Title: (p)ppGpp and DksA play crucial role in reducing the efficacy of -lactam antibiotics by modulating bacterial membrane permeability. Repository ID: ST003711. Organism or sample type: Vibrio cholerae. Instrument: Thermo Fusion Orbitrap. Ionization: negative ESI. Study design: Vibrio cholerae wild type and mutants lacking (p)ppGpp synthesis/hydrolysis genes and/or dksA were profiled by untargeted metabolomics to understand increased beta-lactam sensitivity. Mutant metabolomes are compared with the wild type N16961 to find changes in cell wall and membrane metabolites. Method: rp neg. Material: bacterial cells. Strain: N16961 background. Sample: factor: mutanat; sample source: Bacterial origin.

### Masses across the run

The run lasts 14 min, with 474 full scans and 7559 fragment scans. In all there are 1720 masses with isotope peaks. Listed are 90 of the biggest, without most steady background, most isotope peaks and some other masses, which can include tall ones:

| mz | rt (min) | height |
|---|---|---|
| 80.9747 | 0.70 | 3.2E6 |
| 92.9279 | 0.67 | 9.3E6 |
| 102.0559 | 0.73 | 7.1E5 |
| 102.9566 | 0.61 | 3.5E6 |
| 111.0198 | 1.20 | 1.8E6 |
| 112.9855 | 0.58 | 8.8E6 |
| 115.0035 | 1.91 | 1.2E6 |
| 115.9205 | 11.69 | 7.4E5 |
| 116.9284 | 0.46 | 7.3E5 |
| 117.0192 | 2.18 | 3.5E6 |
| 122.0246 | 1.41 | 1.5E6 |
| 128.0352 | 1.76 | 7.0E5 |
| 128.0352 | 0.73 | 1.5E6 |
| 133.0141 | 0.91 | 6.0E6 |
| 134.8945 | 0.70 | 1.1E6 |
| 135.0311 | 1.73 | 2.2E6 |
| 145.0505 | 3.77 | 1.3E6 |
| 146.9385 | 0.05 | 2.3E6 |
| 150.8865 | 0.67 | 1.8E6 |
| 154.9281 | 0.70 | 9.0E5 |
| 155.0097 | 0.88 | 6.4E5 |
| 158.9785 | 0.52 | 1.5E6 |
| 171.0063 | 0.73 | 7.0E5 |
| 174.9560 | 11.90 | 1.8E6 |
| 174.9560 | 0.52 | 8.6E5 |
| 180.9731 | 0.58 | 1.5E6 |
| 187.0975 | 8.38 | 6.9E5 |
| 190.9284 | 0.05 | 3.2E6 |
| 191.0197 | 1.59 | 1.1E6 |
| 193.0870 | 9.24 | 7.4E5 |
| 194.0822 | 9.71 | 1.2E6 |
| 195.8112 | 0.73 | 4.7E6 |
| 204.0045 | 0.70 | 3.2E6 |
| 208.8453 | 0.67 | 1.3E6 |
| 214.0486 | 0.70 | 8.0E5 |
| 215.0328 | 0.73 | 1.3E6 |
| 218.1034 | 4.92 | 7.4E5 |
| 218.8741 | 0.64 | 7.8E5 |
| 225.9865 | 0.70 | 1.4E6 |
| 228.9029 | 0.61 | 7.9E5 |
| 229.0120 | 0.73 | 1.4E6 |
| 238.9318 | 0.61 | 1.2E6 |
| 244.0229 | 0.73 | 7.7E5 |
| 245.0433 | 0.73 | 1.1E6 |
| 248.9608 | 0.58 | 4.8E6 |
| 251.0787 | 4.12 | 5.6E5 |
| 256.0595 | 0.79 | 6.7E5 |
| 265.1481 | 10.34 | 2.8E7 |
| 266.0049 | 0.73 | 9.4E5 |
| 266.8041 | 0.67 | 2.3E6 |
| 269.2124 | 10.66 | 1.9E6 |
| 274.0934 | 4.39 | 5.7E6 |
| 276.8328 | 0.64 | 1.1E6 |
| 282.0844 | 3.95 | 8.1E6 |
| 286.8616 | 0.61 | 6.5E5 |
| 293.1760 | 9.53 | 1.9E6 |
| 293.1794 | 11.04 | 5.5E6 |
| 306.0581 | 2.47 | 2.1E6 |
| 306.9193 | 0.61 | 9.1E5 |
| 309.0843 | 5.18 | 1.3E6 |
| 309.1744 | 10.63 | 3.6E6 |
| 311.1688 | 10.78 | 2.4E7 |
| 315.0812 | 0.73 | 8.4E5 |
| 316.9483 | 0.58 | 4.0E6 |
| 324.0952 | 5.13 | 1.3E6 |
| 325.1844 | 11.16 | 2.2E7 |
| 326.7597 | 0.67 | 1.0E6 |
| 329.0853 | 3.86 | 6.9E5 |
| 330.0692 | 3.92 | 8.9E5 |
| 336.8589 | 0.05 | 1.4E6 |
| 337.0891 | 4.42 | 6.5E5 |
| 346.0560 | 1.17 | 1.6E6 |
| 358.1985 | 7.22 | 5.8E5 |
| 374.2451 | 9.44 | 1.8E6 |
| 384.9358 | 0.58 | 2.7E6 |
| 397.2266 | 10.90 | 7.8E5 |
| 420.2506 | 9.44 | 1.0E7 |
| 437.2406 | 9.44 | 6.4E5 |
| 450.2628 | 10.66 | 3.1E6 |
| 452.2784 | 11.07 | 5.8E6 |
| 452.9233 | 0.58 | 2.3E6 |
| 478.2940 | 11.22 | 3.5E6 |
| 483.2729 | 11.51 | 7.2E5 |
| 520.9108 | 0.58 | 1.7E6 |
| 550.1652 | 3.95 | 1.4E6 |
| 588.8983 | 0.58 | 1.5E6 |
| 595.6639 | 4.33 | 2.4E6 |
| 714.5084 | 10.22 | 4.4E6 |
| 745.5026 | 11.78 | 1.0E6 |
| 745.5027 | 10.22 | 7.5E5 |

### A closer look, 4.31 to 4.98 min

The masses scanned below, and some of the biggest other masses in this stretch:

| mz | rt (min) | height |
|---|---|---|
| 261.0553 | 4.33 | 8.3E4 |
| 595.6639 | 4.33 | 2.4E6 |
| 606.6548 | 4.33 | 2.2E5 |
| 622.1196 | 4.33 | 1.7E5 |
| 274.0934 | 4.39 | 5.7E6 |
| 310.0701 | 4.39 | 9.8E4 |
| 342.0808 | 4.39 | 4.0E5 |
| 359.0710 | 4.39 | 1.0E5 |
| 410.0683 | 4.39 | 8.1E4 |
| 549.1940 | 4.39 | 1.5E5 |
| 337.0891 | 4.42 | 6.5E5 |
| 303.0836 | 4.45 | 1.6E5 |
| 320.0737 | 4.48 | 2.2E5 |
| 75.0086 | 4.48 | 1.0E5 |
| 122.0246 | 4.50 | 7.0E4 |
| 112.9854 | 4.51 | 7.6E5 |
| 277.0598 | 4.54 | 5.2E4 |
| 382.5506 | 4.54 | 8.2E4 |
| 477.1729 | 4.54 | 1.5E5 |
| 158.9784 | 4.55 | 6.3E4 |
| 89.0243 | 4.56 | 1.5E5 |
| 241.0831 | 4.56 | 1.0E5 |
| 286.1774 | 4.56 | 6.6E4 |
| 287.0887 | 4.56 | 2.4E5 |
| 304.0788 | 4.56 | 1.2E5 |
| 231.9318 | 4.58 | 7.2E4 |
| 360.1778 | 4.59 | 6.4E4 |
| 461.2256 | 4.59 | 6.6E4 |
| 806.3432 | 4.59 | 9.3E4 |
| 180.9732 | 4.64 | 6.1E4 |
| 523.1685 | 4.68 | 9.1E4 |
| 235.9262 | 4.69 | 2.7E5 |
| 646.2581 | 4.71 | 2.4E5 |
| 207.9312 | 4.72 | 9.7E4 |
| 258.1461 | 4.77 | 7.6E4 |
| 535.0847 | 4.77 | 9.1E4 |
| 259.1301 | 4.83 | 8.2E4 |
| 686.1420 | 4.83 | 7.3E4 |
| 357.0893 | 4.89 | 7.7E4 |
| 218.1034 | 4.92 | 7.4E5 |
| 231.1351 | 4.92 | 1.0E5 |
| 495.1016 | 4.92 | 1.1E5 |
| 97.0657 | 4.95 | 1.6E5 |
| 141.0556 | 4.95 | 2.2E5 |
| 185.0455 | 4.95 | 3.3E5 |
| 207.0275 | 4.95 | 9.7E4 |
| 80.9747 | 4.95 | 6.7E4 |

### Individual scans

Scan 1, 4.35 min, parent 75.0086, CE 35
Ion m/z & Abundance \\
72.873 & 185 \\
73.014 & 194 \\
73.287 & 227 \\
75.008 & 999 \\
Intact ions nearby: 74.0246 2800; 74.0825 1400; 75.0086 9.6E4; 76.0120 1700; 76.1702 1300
Ion formula C2H3O3-; adduct and structure open. This scan alone may not settle the call.

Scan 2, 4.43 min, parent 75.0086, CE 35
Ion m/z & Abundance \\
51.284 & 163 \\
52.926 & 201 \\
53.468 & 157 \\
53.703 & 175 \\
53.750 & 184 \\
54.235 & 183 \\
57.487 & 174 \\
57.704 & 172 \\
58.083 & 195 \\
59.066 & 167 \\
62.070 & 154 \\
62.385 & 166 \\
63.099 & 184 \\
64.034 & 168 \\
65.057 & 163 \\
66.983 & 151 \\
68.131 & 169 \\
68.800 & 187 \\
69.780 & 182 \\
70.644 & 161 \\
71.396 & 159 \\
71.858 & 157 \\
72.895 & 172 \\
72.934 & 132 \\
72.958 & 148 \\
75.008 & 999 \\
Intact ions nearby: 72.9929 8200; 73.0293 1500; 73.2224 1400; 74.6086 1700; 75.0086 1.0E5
Ion formula C2H3O3-; adduct and structure open. This scan alone may not settle the call. Much of the strong signal is not assigned to this ion.

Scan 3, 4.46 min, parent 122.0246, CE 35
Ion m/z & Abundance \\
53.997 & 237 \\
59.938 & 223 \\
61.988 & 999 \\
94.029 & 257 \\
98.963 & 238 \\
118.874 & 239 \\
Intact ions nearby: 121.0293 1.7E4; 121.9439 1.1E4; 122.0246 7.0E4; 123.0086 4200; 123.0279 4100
Best ion formula, uncertain: C6H4NO2-. This scan alone may not settle the call. Much of the strong signal is not assigned to this ion.

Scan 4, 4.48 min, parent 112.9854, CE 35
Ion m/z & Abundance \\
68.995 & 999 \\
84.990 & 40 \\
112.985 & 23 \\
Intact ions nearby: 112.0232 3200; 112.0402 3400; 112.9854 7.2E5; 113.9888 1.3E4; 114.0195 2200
Tentatively Trifluoroacetic acid, O=C(O)C(F)(F)F (C2HF3O2, [M-H]-). (p = 0.51). Class: Carboxylic acids and derivatives.
Fragment ions: 68.995 CF3-; 84.990 CF3O-; 112.985 precursor
Chance of each structure for C2HF3O2 [M-H]-: Trifluoroacetic acid, O=C(O)C(F)(F)F, p=0.51; none of these, p=0.49

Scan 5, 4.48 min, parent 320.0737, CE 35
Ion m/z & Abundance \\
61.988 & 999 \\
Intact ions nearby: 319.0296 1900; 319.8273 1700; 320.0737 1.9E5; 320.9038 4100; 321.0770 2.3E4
Ranked ion formulas (unconfirmed): C10H14N3O9-, score 0.91. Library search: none.

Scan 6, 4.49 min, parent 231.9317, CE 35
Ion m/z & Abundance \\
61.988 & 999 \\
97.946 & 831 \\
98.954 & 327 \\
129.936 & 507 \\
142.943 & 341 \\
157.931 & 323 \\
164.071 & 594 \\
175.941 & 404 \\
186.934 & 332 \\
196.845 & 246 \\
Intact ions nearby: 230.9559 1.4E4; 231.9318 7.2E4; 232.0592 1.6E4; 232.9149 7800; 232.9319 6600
Reads as inorganic or metal-containing ion. (p = 0.80)

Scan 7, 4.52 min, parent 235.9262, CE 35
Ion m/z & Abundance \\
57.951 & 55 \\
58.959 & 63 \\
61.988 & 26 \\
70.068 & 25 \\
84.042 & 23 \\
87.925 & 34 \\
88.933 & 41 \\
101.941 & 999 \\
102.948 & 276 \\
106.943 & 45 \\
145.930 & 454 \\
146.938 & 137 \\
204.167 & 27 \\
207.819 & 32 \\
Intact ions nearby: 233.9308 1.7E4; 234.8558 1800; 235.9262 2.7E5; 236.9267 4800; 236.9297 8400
Reads as inorganic or metal-containing ion. (p = 0.80)

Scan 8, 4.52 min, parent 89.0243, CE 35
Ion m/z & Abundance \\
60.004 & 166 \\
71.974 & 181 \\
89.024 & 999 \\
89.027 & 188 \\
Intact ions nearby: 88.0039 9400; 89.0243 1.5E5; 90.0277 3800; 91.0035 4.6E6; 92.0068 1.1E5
Best ion formula, uncertain: C3H5O3-. Possibly formed in the source.

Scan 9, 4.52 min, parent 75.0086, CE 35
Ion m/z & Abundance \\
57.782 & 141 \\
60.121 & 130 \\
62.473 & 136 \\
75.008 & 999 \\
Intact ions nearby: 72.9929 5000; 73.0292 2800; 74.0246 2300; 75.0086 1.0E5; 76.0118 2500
Ion formula C2H3O3-; adduct and structure open. This scan alone may not settle the call.

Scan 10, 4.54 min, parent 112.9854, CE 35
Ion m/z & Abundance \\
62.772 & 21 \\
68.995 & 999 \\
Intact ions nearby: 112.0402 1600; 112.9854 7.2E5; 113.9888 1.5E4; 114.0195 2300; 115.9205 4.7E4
Tentatively Trifluoroacetic acid, O=C(O)C(F)(F)F (C2HF3O2, [M-H]-). (p = 0.60). Class: Carboxylic acids and derivatives.
Fragment ions: 68.995 CF3-
Chance of each structure for C2HF3O2 [M-H]-: Trifluoroacetic acid, O=C(O)C(F)(F)F, p=0.60; none of these, p=0.40

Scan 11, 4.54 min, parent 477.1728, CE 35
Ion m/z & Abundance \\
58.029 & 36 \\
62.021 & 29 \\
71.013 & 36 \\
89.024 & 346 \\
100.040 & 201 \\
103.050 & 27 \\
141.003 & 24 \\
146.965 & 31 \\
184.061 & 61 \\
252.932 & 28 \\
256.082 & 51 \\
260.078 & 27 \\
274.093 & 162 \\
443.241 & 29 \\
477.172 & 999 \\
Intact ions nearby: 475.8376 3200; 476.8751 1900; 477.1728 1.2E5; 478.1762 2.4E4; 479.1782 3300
Tentatively (NAG)(anNAM)-None, CC(=O)NC1C(OC2C3COC(O3)C(NC(C)=O)C2OC(C)C(=O)O)OC(CO)C(O)C1O (C19H30N2O12, [M-H]-). (p = 0.64).
Fragment ions: 58.029 C2H4NO-; 71.013 C3H3O2-; 89.024 C3H5O3-; 100.040 C4H6NO2-; 103.050 C3H7N2O2-; 184.061 C8H10NO4-; 256.082 C11H14NO6-; 260.078 C10H14NO7-; 274.093 C11H16NO7-; 477.172 precursor
Chance of each structure for C19H30N2O12 [M-H]-: (NAG)(anNAM)-None, CC(=O)NC1C(OC2C3COC(O3)C(NC(C)=O)C2OC(C)C(=O)O)OC(CO)C(O)C1O, p=0.64; none of these, p=0.36

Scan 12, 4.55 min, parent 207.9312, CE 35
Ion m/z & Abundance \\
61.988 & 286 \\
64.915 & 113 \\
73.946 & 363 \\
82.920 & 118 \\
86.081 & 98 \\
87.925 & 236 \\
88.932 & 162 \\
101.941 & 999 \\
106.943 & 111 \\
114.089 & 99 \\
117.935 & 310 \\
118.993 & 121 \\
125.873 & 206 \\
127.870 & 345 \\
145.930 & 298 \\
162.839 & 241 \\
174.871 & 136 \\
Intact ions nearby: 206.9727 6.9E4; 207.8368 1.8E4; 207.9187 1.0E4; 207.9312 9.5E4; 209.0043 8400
Reads as inorganic or metal-containing ion. (p = 0.80)

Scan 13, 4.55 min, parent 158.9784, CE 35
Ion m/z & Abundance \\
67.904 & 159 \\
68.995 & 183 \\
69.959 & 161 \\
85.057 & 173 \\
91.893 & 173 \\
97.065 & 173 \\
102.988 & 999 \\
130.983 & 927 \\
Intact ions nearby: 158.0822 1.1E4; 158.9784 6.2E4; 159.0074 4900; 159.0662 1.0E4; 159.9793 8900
Losses from the precursor: CO to 130.983. No formula scored well. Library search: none.

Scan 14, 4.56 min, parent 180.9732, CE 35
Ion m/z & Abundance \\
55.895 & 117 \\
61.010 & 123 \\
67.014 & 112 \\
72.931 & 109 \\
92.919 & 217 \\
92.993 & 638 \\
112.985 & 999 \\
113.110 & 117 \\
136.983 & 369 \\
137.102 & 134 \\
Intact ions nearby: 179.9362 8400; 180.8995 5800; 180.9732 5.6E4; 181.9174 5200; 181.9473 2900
Reads as inorganic or metal-containing ion. (p = 0.80)

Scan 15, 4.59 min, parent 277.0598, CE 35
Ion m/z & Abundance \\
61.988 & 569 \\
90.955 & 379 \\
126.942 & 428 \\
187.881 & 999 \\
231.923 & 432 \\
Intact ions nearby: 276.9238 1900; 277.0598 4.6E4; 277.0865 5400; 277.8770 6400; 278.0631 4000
Reads as inorganic or metal-containing ion. (p = 0.65)

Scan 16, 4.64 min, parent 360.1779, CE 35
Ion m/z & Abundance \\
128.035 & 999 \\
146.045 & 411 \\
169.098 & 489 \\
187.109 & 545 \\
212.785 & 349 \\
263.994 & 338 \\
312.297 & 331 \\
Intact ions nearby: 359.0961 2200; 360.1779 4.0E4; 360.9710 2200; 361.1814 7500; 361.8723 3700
Best ion formula, uncertain: C15H26N3O7-. (p = 0.68).
Fragment ions: 128.035 C5H6NO3-; 146.045 C5H8NO4-; 169.098 C8H13N2O2-; 187.109 C8H15N2O3-
Chance of each structure for C15H27N3O7 [M-H]-: Leu-Thr-Glu, CC(C)CC(N)C(=O)NC(C(=O)NC(CCC(=O)O)C(=O)O)C(C)O, p=0.17; Thr-Leu-Glu, CC(C)CC(NC(=O)C(N)C(C)O)C(=O)NC(CCC(=O)O)C(=O)O, p=0.05; Ile-Thr-Glu, CCC(C)C(N)C(=O)NC(C(=O)NC(CCC(=O)O)C(=O)O)C(C)O, p=0.04; Thr-Ile-Glu, CCC(C)C(NC(=O)C(N)C(C)O)C(=O)NC(CCC(=O)O)C(=O)O, p=0.04; none of these, p=0.70

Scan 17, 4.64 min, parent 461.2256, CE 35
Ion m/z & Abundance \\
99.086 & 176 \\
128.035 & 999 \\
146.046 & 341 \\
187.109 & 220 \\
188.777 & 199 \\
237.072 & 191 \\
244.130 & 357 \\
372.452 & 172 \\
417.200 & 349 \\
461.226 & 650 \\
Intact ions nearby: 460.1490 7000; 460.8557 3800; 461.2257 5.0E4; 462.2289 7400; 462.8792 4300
No formula scored well. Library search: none.

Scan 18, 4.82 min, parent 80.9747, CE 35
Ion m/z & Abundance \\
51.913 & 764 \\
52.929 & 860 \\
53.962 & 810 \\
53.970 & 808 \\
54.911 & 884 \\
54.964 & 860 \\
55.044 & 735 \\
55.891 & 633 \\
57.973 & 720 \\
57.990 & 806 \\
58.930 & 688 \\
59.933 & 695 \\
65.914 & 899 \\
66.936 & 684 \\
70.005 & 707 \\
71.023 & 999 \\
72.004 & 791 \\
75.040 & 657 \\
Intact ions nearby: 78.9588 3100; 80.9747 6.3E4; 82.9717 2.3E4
Reads as inorganic or metal-containing ion. (p = 0.65)

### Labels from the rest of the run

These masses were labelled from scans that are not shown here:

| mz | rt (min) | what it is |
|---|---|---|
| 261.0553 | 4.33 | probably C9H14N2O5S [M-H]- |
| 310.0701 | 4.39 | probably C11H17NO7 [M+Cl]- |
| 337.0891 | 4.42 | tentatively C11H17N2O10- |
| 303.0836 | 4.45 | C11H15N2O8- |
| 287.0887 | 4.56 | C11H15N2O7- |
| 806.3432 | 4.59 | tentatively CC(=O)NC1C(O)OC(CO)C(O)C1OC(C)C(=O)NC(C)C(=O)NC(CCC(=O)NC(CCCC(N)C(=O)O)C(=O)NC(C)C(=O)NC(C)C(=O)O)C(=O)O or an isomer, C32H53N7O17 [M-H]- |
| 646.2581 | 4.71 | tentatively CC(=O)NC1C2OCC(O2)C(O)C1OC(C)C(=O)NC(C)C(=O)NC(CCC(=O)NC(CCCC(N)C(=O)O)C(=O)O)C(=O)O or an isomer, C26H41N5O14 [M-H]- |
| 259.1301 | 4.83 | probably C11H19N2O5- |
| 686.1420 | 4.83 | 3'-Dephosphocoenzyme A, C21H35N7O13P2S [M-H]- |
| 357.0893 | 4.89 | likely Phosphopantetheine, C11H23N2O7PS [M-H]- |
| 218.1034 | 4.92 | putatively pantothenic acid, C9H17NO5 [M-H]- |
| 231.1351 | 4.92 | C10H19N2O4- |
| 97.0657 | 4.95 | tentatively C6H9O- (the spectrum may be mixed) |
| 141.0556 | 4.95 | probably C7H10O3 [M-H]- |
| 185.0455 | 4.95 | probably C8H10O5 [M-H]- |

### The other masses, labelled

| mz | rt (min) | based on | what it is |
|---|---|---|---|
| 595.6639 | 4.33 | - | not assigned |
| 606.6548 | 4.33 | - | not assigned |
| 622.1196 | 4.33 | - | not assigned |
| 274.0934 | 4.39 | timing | probably [M-H]- of the molecule that gives 310.0701 (C11H17NO7) |
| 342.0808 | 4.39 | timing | probably [M-H+HCOONa]- of the molecule that gives 310.0701 (C11H17NO7) |
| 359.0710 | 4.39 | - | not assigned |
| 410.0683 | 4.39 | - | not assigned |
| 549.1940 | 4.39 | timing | probably [2M-H]- of the molecule that gives 310.0701 (C11H17NO7) |
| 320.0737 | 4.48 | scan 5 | not assigned |
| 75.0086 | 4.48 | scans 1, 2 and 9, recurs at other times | probably C2H3O3- (perhaps background, or a peak's tail) |
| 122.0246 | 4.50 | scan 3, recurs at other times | tentatively C6H4NO2- (the spectrum may be mixed) (perhaps background, or a peak's tail) |
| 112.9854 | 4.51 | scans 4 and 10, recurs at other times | tentatively Trifluoroacetic acid, C2HF3O2 [M-H]-, usually a lab contaminant (perhaps background, or a peak's tail) |
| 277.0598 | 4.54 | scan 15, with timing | probably [M+Cl]- of the molecule that gives 287.0887 (C10H14N2O5) |
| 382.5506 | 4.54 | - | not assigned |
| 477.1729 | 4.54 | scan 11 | tentatively (NAG)(anNAM)-None, C19H30N2O12 [M-H]- |
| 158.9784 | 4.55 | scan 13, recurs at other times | not assigned (perhaps background, or a peak's tail) |
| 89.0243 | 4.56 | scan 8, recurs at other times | tentatively C3H5O3- (perhaps background, or a peak's tail) |
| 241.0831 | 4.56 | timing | probably [M-H]- of the molecule that gives 287.0887 (C10H14N2O5) |
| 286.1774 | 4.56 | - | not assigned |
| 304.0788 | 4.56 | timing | probably [M+NO3]- of the molecule that gives 287.0887 (C10H14N2O5) |
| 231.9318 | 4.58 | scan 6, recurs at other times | probably an inorganic or metal-containing ion (perhaps background, or a peak's tail) |
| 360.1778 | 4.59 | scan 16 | tentatively C15H26N3O7- |
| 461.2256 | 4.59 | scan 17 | not assigned |
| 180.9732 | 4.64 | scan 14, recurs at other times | probably an inorganic or metal-containing ion (perhaps background, or a peak's tail) |
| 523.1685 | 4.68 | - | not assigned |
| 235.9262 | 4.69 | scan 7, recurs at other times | probably an inorganic or metal-containing ion (perhaps background, or a peak's tail) |
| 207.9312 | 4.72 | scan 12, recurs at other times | probably an inorganic or metal-containing ion (perhaps background, or a peak's tail) |
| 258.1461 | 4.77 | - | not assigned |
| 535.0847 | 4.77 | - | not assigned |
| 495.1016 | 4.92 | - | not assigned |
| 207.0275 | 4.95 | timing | probably [M+Na-2H]- of the molecule that gives 185.0455 (C8H10O5) |
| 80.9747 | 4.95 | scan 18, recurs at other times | probably an inorganic or metal-containing ion (perhaps background, or a peak's tail) |

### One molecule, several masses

- At 4.39 min, 4 masses probably come from one molecule, C11H17NO7: 310.0701 [M+Cl]-, 274.0934 [M-H]-, 342.0808 [M-H+HCOONa]- and 549.1940 [2M-H]-.
- At 4.56 min, 4 masses probably come from one molecule, C10H14N2O5: 287.0887 [M+HCOO]-, 241.0831 [M-H]-, 277.0598 [M+Cl]- and 304.0788 [M+NO3]-.
- At 4.95 min, 2 masses probably come from one molecule, C8H10O5: 185.0455 [M-H]- and 207.0275 [M+Na-2H]-.